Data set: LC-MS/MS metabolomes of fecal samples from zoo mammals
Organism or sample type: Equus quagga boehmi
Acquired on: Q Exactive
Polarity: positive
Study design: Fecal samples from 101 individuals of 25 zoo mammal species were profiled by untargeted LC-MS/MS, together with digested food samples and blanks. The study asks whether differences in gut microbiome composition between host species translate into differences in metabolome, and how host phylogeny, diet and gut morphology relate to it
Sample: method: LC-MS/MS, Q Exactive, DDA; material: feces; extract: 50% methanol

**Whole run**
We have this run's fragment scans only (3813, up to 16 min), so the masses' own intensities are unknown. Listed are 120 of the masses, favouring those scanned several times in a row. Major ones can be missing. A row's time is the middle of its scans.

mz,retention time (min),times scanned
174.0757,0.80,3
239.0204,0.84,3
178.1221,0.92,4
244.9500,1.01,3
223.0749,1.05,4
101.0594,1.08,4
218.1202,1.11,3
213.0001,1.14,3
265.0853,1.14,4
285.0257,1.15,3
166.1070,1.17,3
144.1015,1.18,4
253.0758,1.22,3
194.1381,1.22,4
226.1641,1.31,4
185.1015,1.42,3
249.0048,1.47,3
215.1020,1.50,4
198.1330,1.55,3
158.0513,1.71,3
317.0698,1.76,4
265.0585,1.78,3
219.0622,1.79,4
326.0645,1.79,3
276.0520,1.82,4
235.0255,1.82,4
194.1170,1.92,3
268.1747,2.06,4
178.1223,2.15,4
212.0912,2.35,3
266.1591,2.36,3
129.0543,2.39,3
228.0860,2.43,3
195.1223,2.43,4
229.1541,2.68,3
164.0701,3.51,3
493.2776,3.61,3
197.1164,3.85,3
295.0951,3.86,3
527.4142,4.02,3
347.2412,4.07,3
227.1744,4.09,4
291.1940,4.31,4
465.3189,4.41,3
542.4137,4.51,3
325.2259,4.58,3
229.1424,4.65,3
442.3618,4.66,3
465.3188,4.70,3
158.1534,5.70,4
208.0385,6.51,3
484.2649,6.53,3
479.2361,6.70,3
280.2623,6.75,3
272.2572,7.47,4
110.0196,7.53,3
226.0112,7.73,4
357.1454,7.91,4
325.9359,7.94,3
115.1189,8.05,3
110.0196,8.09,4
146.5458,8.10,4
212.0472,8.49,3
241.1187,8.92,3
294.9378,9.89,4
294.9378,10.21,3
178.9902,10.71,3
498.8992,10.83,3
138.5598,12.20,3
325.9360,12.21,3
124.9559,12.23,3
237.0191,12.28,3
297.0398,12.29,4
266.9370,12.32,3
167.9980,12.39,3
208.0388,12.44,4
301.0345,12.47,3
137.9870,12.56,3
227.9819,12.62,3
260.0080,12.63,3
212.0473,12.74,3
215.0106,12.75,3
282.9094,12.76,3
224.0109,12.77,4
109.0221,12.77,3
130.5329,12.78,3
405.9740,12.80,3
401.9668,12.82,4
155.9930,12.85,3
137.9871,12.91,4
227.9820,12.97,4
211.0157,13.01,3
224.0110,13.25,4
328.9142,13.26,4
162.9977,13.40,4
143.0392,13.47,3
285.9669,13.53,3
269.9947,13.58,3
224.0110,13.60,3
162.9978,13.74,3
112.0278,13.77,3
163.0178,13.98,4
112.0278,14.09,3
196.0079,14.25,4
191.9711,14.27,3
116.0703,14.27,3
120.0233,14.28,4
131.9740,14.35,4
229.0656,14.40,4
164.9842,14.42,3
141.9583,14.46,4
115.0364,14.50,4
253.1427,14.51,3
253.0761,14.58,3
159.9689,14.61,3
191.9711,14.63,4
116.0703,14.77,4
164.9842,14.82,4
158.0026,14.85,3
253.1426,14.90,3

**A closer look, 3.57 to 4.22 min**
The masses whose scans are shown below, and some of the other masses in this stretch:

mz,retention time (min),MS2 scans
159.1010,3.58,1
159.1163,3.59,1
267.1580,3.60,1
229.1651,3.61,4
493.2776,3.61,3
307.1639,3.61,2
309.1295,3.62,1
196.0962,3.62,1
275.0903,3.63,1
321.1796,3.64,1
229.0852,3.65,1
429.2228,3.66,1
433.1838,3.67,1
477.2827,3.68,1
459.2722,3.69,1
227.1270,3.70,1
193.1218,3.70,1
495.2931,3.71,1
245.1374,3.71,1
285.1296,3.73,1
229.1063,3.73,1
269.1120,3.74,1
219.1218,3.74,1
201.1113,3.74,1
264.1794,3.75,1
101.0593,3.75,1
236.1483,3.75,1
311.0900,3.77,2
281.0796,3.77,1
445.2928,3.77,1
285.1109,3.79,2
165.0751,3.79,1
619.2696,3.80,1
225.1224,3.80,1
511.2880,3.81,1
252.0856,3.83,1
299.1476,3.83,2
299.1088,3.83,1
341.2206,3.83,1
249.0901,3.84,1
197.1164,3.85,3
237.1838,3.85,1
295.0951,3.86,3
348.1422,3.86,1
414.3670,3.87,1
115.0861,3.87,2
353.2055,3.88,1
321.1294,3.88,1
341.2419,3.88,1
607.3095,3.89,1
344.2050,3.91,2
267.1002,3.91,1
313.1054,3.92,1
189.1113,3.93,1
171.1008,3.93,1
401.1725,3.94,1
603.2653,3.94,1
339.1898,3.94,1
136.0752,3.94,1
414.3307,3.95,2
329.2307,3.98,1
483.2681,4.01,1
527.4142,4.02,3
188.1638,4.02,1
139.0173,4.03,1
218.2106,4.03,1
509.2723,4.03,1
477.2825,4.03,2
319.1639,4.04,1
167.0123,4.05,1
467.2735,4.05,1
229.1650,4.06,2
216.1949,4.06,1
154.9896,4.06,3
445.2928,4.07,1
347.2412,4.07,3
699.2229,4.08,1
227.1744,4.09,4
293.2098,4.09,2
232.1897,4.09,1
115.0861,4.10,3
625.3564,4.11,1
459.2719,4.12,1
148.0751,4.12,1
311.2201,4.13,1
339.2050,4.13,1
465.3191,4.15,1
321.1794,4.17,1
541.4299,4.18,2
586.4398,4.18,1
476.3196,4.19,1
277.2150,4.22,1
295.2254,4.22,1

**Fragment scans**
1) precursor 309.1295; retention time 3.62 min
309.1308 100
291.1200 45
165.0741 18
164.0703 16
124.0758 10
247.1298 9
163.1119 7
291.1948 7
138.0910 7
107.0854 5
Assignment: C14H22NaO6+; most likely C14H22O6 as [M+Na]+. No structure assigned. Estimated probability 0.95.
Annotated peaks: 107.0854: C8H11+ | 163.1119: C11H15O+ | 247.1298: C13H20NaO3+ (loss of CH2O3) | 291.1200: C14H20NaO5+ (loss of H2O) | 309.1308: precursor

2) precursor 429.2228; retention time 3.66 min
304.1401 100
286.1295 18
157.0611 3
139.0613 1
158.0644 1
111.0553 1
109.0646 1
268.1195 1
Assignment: Ion formula probably C21H29N6O4+. Estimated probability 0.81.
Annotated peaks: 286.1295: C14H16N5O2+ | 304.1401: C14H18N5O3+

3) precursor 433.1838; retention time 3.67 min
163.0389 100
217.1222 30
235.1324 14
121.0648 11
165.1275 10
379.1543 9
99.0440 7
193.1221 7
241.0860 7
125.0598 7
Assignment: C23H29O8+; most likely C23H28O8 as [M+H]+. No structure assigned. Estimated probability 0.92.
Annotated peaks: 99.0440: C5H7O2+ | 121.0648: C8H9O+ | 125.0598: C7H9O2+ | 163.0389: C9H7O3+ | 165.1275: C11H17O+ | 193.1221: C12H17O2+ | 217.1222: C14H17O2+ | 235.1324: C14H19O3+ | 241.0860: C15H13O3+ | 379.1543: C23H23O5+ (loss of 3 H2O)

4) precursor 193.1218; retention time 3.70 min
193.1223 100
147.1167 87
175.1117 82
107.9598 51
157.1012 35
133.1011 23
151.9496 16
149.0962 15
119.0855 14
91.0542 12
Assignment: Composition C12H17O2+; not identified further. Estimated probability 1.00.
Annotated peaks: 91.0542: C7H7+ | 119.0855: C9H11+ (loss of C3H6O2) | 133.1011: C10H13+ (loss of C2H4O2) | 147.1167: C11H15+ (loss of CH2O2) | 149.0962: C10H13O+ (loss of C2H4O) | 157.1012: C12H13+ (loss of 2 H2O) | 175.1117: C12H15O+ (loss of H2O) | 193.1223: precursor

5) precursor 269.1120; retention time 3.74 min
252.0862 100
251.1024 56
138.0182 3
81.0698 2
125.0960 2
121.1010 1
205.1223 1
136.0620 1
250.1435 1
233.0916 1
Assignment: Composition C12H17N2O5+; not identified further. Estimated probability 1.00.
Annotated peaks: 251.1024: C12H15N2O4+ (loss of H2O) | 252.0862: C12H14NO5+ (loss of NH3)

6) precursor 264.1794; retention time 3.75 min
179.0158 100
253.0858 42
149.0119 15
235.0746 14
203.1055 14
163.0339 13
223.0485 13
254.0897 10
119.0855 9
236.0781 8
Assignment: By mass alone: 119.0855 C9H11+.

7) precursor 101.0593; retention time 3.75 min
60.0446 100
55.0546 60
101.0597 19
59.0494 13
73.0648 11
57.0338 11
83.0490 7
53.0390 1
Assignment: C5H9O2+; most likely C5H8O2 as [M+H]+. No structure assigned.

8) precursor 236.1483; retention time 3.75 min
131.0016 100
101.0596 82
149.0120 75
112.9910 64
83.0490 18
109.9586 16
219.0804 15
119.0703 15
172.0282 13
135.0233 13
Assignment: Composition C10H22NO5+; not identified further. Another ion of the same compound would help confirm this. Much of the strong signal is not assigned to this ion.

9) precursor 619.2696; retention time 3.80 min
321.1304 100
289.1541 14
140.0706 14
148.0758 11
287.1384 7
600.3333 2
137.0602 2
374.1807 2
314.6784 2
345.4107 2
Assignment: Ion formula probably C28H47N2O9S2+. Another ion of the same compound would help confirm this. Estimated probability 0.57.
Annotated peaks: 140.0706: C7H10NO2+ | 148.0758: C9H10NO+ | 287.1384: C16H19N2O3+ | 289.1541: C16H21N2O3+

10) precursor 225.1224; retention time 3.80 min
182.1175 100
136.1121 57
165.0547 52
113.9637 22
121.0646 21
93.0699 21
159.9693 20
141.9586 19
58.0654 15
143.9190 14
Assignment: C11H17N2O3+; most likely C11H16N2O3 as [M+H]+. No structure assigned. Estimated probability 0.95.
Annotated peaks: 58.0654: C3H8N+ | 93.0699: C7H9+ | 121.0646: C8H9O+ | 136.1121: C9H14N+ (loss of C2H3NO3) | 165.0547: C9H9O3+ (loss of C2H8N2) | 182.1175: C10H16NO2+ (loss of HNCO)

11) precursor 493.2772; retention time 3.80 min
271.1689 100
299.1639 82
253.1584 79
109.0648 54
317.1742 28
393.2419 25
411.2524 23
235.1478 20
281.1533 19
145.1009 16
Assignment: Composition C27H41O8+; not identified further. Estimated probability 0.93.
Annotated peaks: 109.0648: C7H9O+ | 145.1009: C11H13+ | 235.1478: C18H19+ | 253.1584: C18H21O+ | 271.1689: C18H23O2+ | 299.1639: C19H23O3+ | 317.1742: C19H25O4+ | 393.2419: C26H33O3+ | 411.2524: C26H35O4+

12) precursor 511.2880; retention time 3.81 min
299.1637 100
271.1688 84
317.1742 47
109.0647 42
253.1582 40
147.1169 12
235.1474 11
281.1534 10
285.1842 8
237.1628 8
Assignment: Ion formula probably C27H43O9+. Another ion of the same compound would help confirm this. Estimated probability 0.81.
Annotated peaks: 109.0647: C7H9O+ | 147.1169: C11H15+ | 235.1474: C18H19+ | 237.1628: C18H21+ | 253.1582: C18H21O+ | 271.1688: C18H23O2+ | 281.1534: C19H21O2+ | 285.1842: C19H25O2+ | 317.1742: C19H25O4+

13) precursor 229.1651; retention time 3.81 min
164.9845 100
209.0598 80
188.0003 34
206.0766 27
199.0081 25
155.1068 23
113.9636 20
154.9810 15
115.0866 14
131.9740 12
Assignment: Composition C10H21N4O2+; not identified further. This scan alone may not settle the call. Much of the strong signal is not assigned to this ion.

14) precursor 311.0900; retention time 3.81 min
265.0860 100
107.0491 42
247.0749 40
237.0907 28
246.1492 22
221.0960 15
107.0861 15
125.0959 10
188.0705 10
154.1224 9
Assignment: C18H15O5+; most likely C18H14O5 as [M+H]+. No structure assigned. Estimated probability 0.73.
Annotated peaks: 107.0491: C7H7O+ | 221.0960: C16H13O+ (loss of C2H2O4) | 237.0907: C16H13O2+ (loss of C2H2O3) | 247.0749: C17H11O2+ (loss of CH2O2 + H2O) | 265.0860: C17H13O3+ (loss of CH2O2)

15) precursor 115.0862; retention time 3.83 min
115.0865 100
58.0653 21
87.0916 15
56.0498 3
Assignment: [M+H]+ of C5H10N2O; best candidate, uncertain: 1,3-Dimethyl-2-imidazolidinone, CN1CCN(C)C1=O. Estimated probability 0.68.
Chance of each structure for C5H10N2O [M+H]+: 0.68 1,3-Dimethyl-2-imidazolidinone, CN1CCN(C)C1=O | 0.07 1-methylpiperazin-2-one, CN1CCNCC1=O | 0.25 not listed
Annotated peaks: 56.0498: C3H6N+ (loss of C2H5NO) | 58.0653: C3H8N+ (loss of C2H3NO) | 87.0916: C4H11N2+ (loss of CO) | 115.0865: precursor

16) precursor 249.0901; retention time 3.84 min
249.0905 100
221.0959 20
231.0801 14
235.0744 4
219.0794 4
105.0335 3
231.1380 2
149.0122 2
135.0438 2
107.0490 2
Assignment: Composition C17H13O2+; not identified further. Estimated probability 1.00.
Annotated peaks: 105.0335: C7H5O+ | 107.0490: C7H7O+ | 135.0438: C8H7O2+ | 219.0794: C16H11O+ (loss of CH2O) | 221.0959: C16H13O+ (loss of CO) | 231.0801: C17H11O+ (loss of H2O) | 235.0744: C16H11O2+ (loss of CH2) | 249.0905: precursor

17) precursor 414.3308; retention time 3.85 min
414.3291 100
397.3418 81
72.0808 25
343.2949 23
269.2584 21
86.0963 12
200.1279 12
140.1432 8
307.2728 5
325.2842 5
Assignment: By mass alone: 140.1432 C9H18N+, 86.0963 C5H12N+, 72.0808 C4H10N+.

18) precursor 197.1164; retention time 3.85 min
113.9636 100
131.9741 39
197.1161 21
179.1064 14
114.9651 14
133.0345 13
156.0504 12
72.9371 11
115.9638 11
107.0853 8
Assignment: Composition C11H17O3+; not identified further. Much of the strong signal is not assigned to this ion.

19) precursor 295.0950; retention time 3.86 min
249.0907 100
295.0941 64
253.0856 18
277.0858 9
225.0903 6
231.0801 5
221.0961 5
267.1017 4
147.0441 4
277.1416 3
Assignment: Ranked ion formulas (unconfirmed): C18H15O4+, score 0.89. The first would be C18H14O4 as [M+H]+. If C18H15O4+: assigned product ions: 277.0858 C18H13O3+, 267.1017 C17H15O3+, 253.0856 C16H13O3+, 249.0907 C17H13O2+, 231.0801 C17H11O+, 225.0903 C15H13O2+, 221.0961 C16H13O+. Precursor loses C2H2O to 253.0856, CH2O2 to 249.0907.

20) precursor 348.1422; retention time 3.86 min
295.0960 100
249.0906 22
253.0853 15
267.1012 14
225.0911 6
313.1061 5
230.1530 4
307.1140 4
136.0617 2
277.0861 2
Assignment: C18H22NO6+; most likely C18H18O6 as [M+NH4]+. No structure assigned. Estimated probability 0.92.
Chance of each structure for C18H18O6 [M+NH4]+: 0.23 O=C(O)CCc1ccc(O)c(-c2cc(CCC(=O)O)ccc2O)c1 | 0.09 CC(=CC(=O)O)c1cc(C(C)=CC(=O)O)cc(C(C)=CC(=O)O)c1 | 0.68 not listed
Annotated peaks: 225.0911: C15H13O2+ | 230.1530: C15H20NO+ | 249.0906: C17H13O2+ | 253.0853: C16H13O3+ | 267.1012: C17H15O3+ | 295.0960: C18H15O4+ (loss of 2 H2O + NH3) | 313.1061: C18H17O5+ (loss of H2O + NH3)

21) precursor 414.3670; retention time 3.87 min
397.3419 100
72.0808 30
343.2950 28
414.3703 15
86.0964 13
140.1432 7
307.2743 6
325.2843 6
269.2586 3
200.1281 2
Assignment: C23H48N3O3+; most likely C23H47N3O3 as [M+H]+. No structure assigned. Estimated probability 0.78.
Annotated peaks: 72.0808: C4H10N+ | 86.0964: C5H12N+ | 140.1432: C9H18N+ | 325.2843: C19H37N2O2+ (loss of C4H11NO) | 343.2950: C19H39N2O3+ (loss of C4H9N) | 397.3419: C23H45N2O3+ (loss of NH3) | 414.3703: precursor

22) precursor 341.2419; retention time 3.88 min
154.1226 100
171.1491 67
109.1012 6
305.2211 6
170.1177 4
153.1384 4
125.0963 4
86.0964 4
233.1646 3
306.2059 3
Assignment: C18H33N2O4+; most likely C18H32N2O4 as [M+H]+. No structure assigned. Estimated probability 0.87.
Annotated peaks: 109.1012: C8H13+ | 153.1384: C9H17N2+ | 154.1226: C9H16NO+ | 170.1177: C9H16NO2+ | 171.1491: C9H19N2O+ | 305.2211: C18H29N2O2+ (loss of 2 H2O)

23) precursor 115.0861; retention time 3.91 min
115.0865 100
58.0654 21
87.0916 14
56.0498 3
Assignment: [M+H]+ of C5H10N2O; best candidate, uncertain: 1,3-Dimethyl-2-imidazolidinone, CN1CCN(C)C1=O. Estimated probability 0.68.
Chance of each structure for C5H10N2O [M+H]+: 0.68 1,3-Dimethyl-2-imidazolidinone, CN1CCN(C)C1=O | 0.07 1-methylpiperazin-2-one, CN1CCNCC1=O | 0.25 not listed
Annotated peaks: 56.0498: C3H6N+ (loss of C2H5NO) | 58.0654: C3H8N+ (loss of C2H3NO) | 87.0916: C4H11N2+ (loss of CO) | 115.0865: precursor

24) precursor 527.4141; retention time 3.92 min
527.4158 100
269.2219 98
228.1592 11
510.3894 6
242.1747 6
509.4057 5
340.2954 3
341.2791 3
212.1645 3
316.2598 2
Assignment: C28H55N4O5+; most likely C28H54N4O5 as [M+H]+. No structure assigned. This scan alone may not settle the call. Estimated probability 0.79.
Annotated peaks: 228.1592: C12H22NO3+ | 242.1747: C13H24NO3+ | 269.2219: C15H29N2O2+ | 509.4057: C28H53N4O4+ (loss of H2O) | 510.3894: C28H52N3O5+ (loss of NH3) | 527.4158: precursor

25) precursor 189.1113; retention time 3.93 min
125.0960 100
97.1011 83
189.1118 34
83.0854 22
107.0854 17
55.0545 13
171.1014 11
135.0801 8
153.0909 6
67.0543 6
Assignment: [M+H]+, C9H16O4, O=C(O)CCCCCCCC(=O)O, Azelaic acid [level 2].
Annotated peaks: 55.0545: C4H7+ | 67.0543: C5H7+ | 83.0854: C6H11+ | 97.1011: C7H13+ (loss of C2H4O4) | 107.0854: C8H11+ | 125.0960: C8H13O+ (loss of CH2O2 + H2O) | 135.0801: C9H11O+ (loss of 3 H2O) | 153.0909: C9H13O2+ (loss of 2 H2O) | 171.1014: C9H15O3+ (loss of H2O) | 189.1118: precursor

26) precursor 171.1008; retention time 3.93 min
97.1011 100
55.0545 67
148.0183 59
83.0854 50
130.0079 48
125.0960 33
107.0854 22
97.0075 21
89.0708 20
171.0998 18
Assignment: Elutes with scan 25, and together they fit one molecule, C9H16O4, as [M+H]+ there and [M+H-H2O]+ here. That would make the ion C9H15O3+.
Annotated peaks: 55.0545: C4H7+ | 83.0854: C6H11+ (loss of C3H4O3) | 97.1011: C7H13+ (loss of C2H2O3) | 107.0854: C8H11+ (loss of CH2O2 + H2O) | 125.0960: C8H13O+ (loss of CH2O2) | 171.0998: precursor

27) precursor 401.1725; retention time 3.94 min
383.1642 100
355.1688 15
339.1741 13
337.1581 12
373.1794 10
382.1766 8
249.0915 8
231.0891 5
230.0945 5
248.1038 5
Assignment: Level 4: C26H25O4+.
Annotated peaks: 249.0915: C17H13O2+ | 337.1581: C25H21O+ (loss of CH2O2 + H2O) | 339.1741: C25H23O+ (loss of CH2O3) | 355.1688: C25H23O2+ (loss of CH2O2) | 373.1794: C25H25O3+ (loss of CO) | 383.1642: C26H23O3+ (loss of H2O)

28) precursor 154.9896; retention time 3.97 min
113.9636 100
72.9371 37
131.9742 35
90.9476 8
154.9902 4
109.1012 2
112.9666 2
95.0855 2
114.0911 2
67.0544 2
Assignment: Reads as inorganic or metal-containing ion. Estimated probability 0.80.

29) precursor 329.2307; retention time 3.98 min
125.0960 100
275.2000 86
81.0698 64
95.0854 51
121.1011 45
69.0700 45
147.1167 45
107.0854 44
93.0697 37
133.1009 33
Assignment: Composition C18H33O5+; not identified further. Estimated probability 1.00.
Annotated peaks: 69.0700: C5H9+ | 81.0698: C6H9+ | 93.0697: C7H9+ | 95.0854: C7H11+ | 107.0854: C8H11+ | 121.1011: C9H13+ | 125.0960: C8H13O+ | 133.1009: C10H13+ | 147.1167: C11H15+ | 275.2000: C18H27O2+ (loss of 3 H2O)

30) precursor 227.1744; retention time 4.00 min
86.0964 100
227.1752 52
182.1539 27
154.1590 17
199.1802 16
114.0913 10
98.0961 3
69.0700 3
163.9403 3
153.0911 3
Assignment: Tentatively Cyclo(L-leucyl-leucyl), CC(C)CC1NC(=O)C(CC(C)C)NC1=O or a related isomer (C12H22N2O2, [M+H]+). Estimated probability 0.50.
Annotated peaks: 86.0964: C5H12N+ | 114.0913: C6H12NO+ | 154.1590: C10H20N+ (loss of C2H3NO2) | 182.1539: C11H20NO+ (loss of CH3NO) | 199.1802: C11H23N2O+ (loss of CO) | 227.1752: precursor

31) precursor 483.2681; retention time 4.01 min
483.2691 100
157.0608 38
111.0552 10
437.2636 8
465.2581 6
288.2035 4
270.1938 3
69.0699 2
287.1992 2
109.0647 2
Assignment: Ion formula probably C24H39N2O8+. Estimated probability 0.71.
Annotated peaks: 69.0699: C5H9+ | 109.0647: C7H9O+ | 111.0552: C5H7N2O+ | 157.0608: C6H9N2O3+ | 437.2636: C23H37N2O6+ (loss of CH2O2) | 465.2581: C24H37N2O7+ (loss of H2O) | 483.2691: precursor

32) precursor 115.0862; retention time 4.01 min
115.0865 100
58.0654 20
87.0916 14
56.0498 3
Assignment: [M+H]+ of C5H10N2O; best candidate, uncertain: 1,3-Dimethyl-2-imidazolidinone, CN1CCN(C)C1=O. Estimated probability 0.68.
Chance of each structure for C5H10N2O [M+H]+: 0.68 1,3-Dimethyl-2-imidazolidinone, CN1CCN(C)C1=O | 0.07 1-methylpiperazin-2-one, CN1CCNCC1=O | 0.25 not listed
Annotated peaks: 56.0498: C3H6N+ (loss of C2H5NO) | 58.0654: C3H8N+ (loss of C2H3NO) | 87.0916: C4H11N2+ (loss of CO) | 115.0865: precursor

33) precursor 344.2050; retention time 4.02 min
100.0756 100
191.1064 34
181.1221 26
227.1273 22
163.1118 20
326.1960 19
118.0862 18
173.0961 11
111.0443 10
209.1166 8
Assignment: C17H30NO6+; most likely C17H29NO6 as [M+H]+. No structure assigned. Estimated probability 0.71.
Annotated peaks: 100.0756: C5H10NO+ | 111.0443: C6H7O2+ | 118.0862: C5H12NO2+ | 163.1118: C11H15O+ | 173.0961: C12H13O+ | 181.1221: C11H17O2+ | 209.1166: C12H17O3+ | 227.1273: C12H19O4+ | 326.1960: C17H28NO5+ (loss of H2O)

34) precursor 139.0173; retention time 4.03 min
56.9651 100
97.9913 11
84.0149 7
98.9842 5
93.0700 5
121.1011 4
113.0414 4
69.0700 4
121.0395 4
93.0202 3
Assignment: Probably not a sample metabolite as such: calcium adduct ion, CaC4H7N2O+. Estimated probability 0.92.

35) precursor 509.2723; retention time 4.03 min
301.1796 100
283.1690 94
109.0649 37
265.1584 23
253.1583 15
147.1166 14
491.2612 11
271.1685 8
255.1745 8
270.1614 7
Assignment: Composition C27H41O9+; not identified further. Estimated probability 0.97.
Annotated peaks: 109.0649: C7H9O+ | 147.1166: C11H15+ | 253.1583: C18H21O+ | 255.1745: C18H23O+ | 265.1584: C19H21O+ | 271.1685: C18H23O2+ | 283.1690: C19H23O2+ | 301.1796: C19H25O3+

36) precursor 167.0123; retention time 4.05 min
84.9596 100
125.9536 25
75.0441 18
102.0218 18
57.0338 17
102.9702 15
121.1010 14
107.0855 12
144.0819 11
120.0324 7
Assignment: Probably not a sample metabolite as such: calcium adduct ion, CaC5H7N2O2+. Estimated probability 0.60.

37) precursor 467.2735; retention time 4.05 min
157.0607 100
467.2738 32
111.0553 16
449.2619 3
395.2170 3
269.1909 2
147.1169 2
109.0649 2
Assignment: Composition C27H40NaO5+; not identified further. Another ion of the same compound would help confirm this. Much of the strong signal is not assigned to this ion.

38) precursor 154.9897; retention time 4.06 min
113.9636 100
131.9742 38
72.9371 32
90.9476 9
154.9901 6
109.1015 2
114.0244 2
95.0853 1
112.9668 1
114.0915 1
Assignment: Reads as inorganic or metal-containing ion. Estimated probability 0.80.

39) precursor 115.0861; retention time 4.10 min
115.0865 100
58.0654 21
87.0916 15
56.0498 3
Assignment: [M+H]+ of C5H10N2O; best candidate, uncertain: 1,3-Dimethyl-2-imidazolidinone, CN1CCN(C)C1=O. Estimated probability 0.68.
Chance of each structure for C5H10N2O [M+H]+: 0.68 1,3-Dimethyl-2-imidazolidinone, CN1CCN(C)C1=O | 0.07 1-methylpiperazin-2-one, CN1CCNCC1=O | 0.25 not listed
Annotated peaks: 56.0498: C3H6N+ (loss of C2H5NO) | 58.0654: C3H8N+ (loss of C2H3NO) | 87.0916: C4H11N2+ (loss of CO) | 115.0865: precursor

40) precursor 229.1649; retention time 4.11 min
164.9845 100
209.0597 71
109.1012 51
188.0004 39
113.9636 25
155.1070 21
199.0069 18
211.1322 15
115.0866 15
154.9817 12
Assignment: Composition C10H21N4O2+; not identified further. This scan alone may not settle the call. Much of the strong signal is not assigned to this ion.

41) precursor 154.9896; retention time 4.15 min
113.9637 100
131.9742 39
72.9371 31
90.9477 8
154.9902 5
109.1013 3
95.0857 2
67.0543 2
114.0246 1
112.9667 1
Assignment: Reads as inorganic or metal-containing ion. Estimated probability 0.80.

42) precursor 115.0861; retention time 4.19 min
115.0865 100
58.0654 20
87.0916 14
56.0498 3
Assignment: [M+H]+ of C5H10N2O; best candidate, uncertain: 1,3-Dimethyl-2-imidazolidinone, CN1CCN(C)C1=O. Estimated probability 0.68.
Chance of each structure for C5H10N2O [M+H]+: 0.68 1,3-Dimethyl-2-imidazolidinone, CN1CCN(C)C1=O | 0.07 1-methylpiperazin-2-one, CN1CCNCC1=O | 0.25 not listed
Annotated peaks: 56.0498: C3H6N+ (loss of C2H5NO) | 58.0654: C3H8N+ (loss of C2H3NO) | 87.0916: C4H11N2+ (loss of CO) | 115.0865: precursor

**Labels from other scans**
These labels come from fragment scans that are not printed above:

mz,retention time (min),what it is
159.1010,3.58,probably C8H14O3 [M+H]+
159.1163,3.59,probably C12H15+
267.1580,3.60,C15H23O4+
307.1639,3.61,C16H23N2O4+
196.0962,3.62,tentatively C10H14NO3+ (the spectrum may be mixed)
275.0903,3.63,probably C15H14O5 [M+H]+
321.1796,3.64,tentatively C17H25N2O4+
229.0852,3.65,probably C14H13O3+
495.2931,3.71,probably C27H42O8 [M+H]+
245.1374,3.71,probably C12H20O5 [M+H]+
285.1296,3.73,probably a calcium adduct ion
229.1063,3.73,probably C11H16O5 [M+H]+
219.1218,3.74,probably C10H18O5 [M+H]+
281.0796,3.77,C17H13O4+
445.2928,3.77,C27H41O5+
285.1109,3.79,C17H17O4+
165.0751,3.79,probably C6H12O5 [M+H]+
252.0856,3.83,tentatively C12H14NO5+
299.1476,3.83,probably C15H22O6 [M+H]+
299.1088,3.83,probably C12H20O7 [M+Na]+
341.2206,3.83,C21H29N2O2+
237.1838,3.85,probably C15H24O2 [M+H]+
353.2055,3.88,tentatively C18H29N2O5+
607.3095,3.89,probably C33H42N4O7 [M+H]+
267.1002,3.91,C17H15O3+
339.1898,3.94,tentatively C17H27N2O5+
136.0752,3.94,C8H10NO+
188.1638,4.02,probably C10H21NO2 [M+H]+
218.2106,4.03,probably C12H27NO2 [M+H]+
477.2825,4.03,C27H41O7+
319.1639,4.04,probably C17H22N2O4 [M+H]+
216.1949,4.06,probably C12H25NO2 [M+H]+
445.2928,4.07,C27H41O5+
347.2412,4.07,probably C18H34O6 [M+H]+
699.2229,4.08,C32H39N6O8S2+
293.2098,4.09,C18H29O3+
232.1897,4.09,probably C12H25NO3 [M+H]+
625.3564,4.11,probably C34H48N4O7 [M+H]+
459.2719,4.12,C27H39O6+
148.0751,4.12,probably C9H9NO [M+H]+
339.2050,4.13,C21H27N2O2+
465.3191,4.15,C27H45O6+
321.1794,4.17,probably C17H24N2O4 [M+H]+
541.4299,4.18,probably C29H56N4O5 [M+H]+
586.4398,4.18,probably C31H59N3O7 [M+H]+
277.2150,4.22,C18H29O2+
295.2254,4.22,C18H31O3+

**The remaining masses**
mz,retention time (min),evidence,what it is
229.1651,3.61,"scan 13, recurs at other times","probably C10H21N4O2+ (the spectrum may be mixed) (perhaps background, or a peak's tail)"
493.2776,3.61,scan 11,C27H41O8+
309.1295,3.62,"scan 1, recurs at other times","probably C14H22O6 [M+Na]+ (perhaps background, or a peak's tail)"
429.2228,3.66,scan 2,tentatively C21H29N6O4+
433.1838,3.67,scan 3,probably C23H28O8 [M+H]+
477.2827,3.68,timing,probably [M+H-H2O]+ of the molecule that gives 495.2931 (C27H42O8)
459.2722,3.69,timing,probably [M+H-2H2O]+ of the molecule that gives 495.2931 (C27H42O8)
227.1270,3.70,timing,probably [M+H-H2O]+ of the molecule that gives 245.1374 (C12H20O5)
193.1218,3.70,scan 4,C12H17O2+
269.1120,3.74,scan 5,C12H17N2O5+
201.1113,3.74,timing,probably [2M+H]+ of the molecule that gives 101.0593 (C5H8O2)
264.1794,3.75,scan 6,not assigned
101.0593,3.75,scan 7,probably C5H8O2 [M+H]+
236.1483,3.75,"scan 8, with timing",probably [M+NH4]+ of the molecule that gives 219.1218 (C10H18O5)
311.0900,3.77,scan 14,probably C18H14O5 [M+H]+
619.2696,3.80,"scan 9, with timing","tentatively C28H47N2O9S2+, though it may just be [2M+Na]+ of the molecule that gives 299.1476 (C15H22O6)"
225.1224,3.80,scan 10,probably C11H16N2O3 [M+H]+
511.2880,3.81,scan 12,tentatively C27H43O9+
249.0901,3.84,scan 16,C17H13O2+
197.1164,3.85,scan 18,probably C11H17O3+ (the spectrum may be mixed)
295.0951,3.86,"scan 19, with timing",probably [M+H-2H2O]+ of the molecule that gives 348.1422 (C18H18O6)
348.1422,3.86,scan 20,probably C18H18O6 [M+NH4]+
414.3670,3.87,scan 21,probably C23H47N3O3 [M+H]+
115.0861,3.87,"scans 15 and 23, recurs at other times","tentatively 1,3-Dimethyl-2-imidazolidinone, C5H10N2O [M+H]+ (perhaps background, or a peak's tail)"
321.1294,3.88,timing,probably [M+Na]+ of the molecule that gives 299.1476 (C15H22O6)
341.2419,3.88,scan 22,probably C18H32N2O4 [M+H]+
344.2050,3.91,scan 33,probably C17H29NO6 [M+H]+
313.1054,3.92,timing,probably [M+H-H2O]+ of the molecule that gives 348.1422 (C18H18O6)
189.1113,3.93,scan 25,"putatively Azelaic acid, C9H16O4 [M+H]+"
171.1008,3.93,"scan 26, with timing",probably [M+H-H2O]+ of the molecule that gives 189.1113 (putatively Azelaic acid)
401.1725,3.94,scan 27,C26H25O4+
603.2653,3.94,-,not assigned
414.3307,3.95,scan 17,not assigned
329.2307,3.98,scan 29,C18H33O5+
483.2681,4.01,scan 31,tentatively C24H39N2O8+
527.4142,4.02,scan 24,probably C28H54N4O5 [M+H]+
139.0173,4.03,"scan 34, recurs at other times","probably a calcium adduct ion (perhaps background, or a peak's tail)"
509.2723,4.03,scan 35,C27H41O9+
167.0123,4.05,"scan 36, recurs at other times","probably a calcium adduct ion (perhaps background, or a peak's tail)"
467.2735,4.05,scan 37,probably C27H40NaO5+ (the spectrum may be mixed)
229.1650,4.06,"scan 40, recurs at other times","probably C10H21N4O2+ (the spectrum may be mixed) (perhaps background, or a peak's tail)"
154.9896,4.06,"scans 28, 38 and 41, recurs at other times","probably an inorganic or metal-containing ion (perhaps background, or a peak's tail)"
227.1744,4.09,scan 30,"tentatively Cyclo(L-leucyl-leucyl) or an isomer, C12H22N2O2 [M+H]+"
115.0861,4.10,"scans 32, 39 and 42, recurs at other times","tentatively 1,3-Dimethyl-2-imidazolidinone, C5H10N2O [M+H]+ (perhaps background, or a peak's tail)"
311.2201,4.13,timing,probably [M+H-2H2O]+ of the molecule that gives 347.2412 (C18H34O6)
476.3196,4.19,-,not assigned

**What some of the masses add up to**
- At 3.71 min, 3 masses probably come from one molecule, C27H42O8: 495.2931 [M+H]+, 477.2827 [M+H-H2O]+ and 459.2722 [M+H-2H2O]+.
- At 3.71 min, 2 masses probably come from one molecule, C12H20O5: 245.1374 [M+H]+ and 227.1270 [M+H-H2O]+.
- At 3.74 min, 2 masses probably come from one molecule, C10H18O5: 219.1218 [M+H]+ and 236.1483 [M+NH4]+.
- At 3.75 min, 2 masses probably come from one molecule, C5H8O2: 101.0593 [M+H]+ and 201.1113 [2M+H]+.
- At 3.83 min, 2 masses probably come from one molecule, C15H22O6: 299.1476 [M+H]+ and 321.1294 [M+Na]+.
- At 3.86 min, 3 masses probably come from one molecule, C18H18O6: 348.1422 [M+NH4]+, 313.1054 [M+H-H2O]+ and 295.0951 [M+H-2H2O]+.
- At 3.93 min, 2 masses probably come from one molecule, putatively Azelaic acid (C9H16O4): 189.1113 [M+H]+ and 171.1008 [M+H-H2O]+.
- At 4.07 min, 2 masses probably come from one molecule, C18H34O6: 347.2412 [M+H]+ and 311.2201 [M+H-2H2O]+.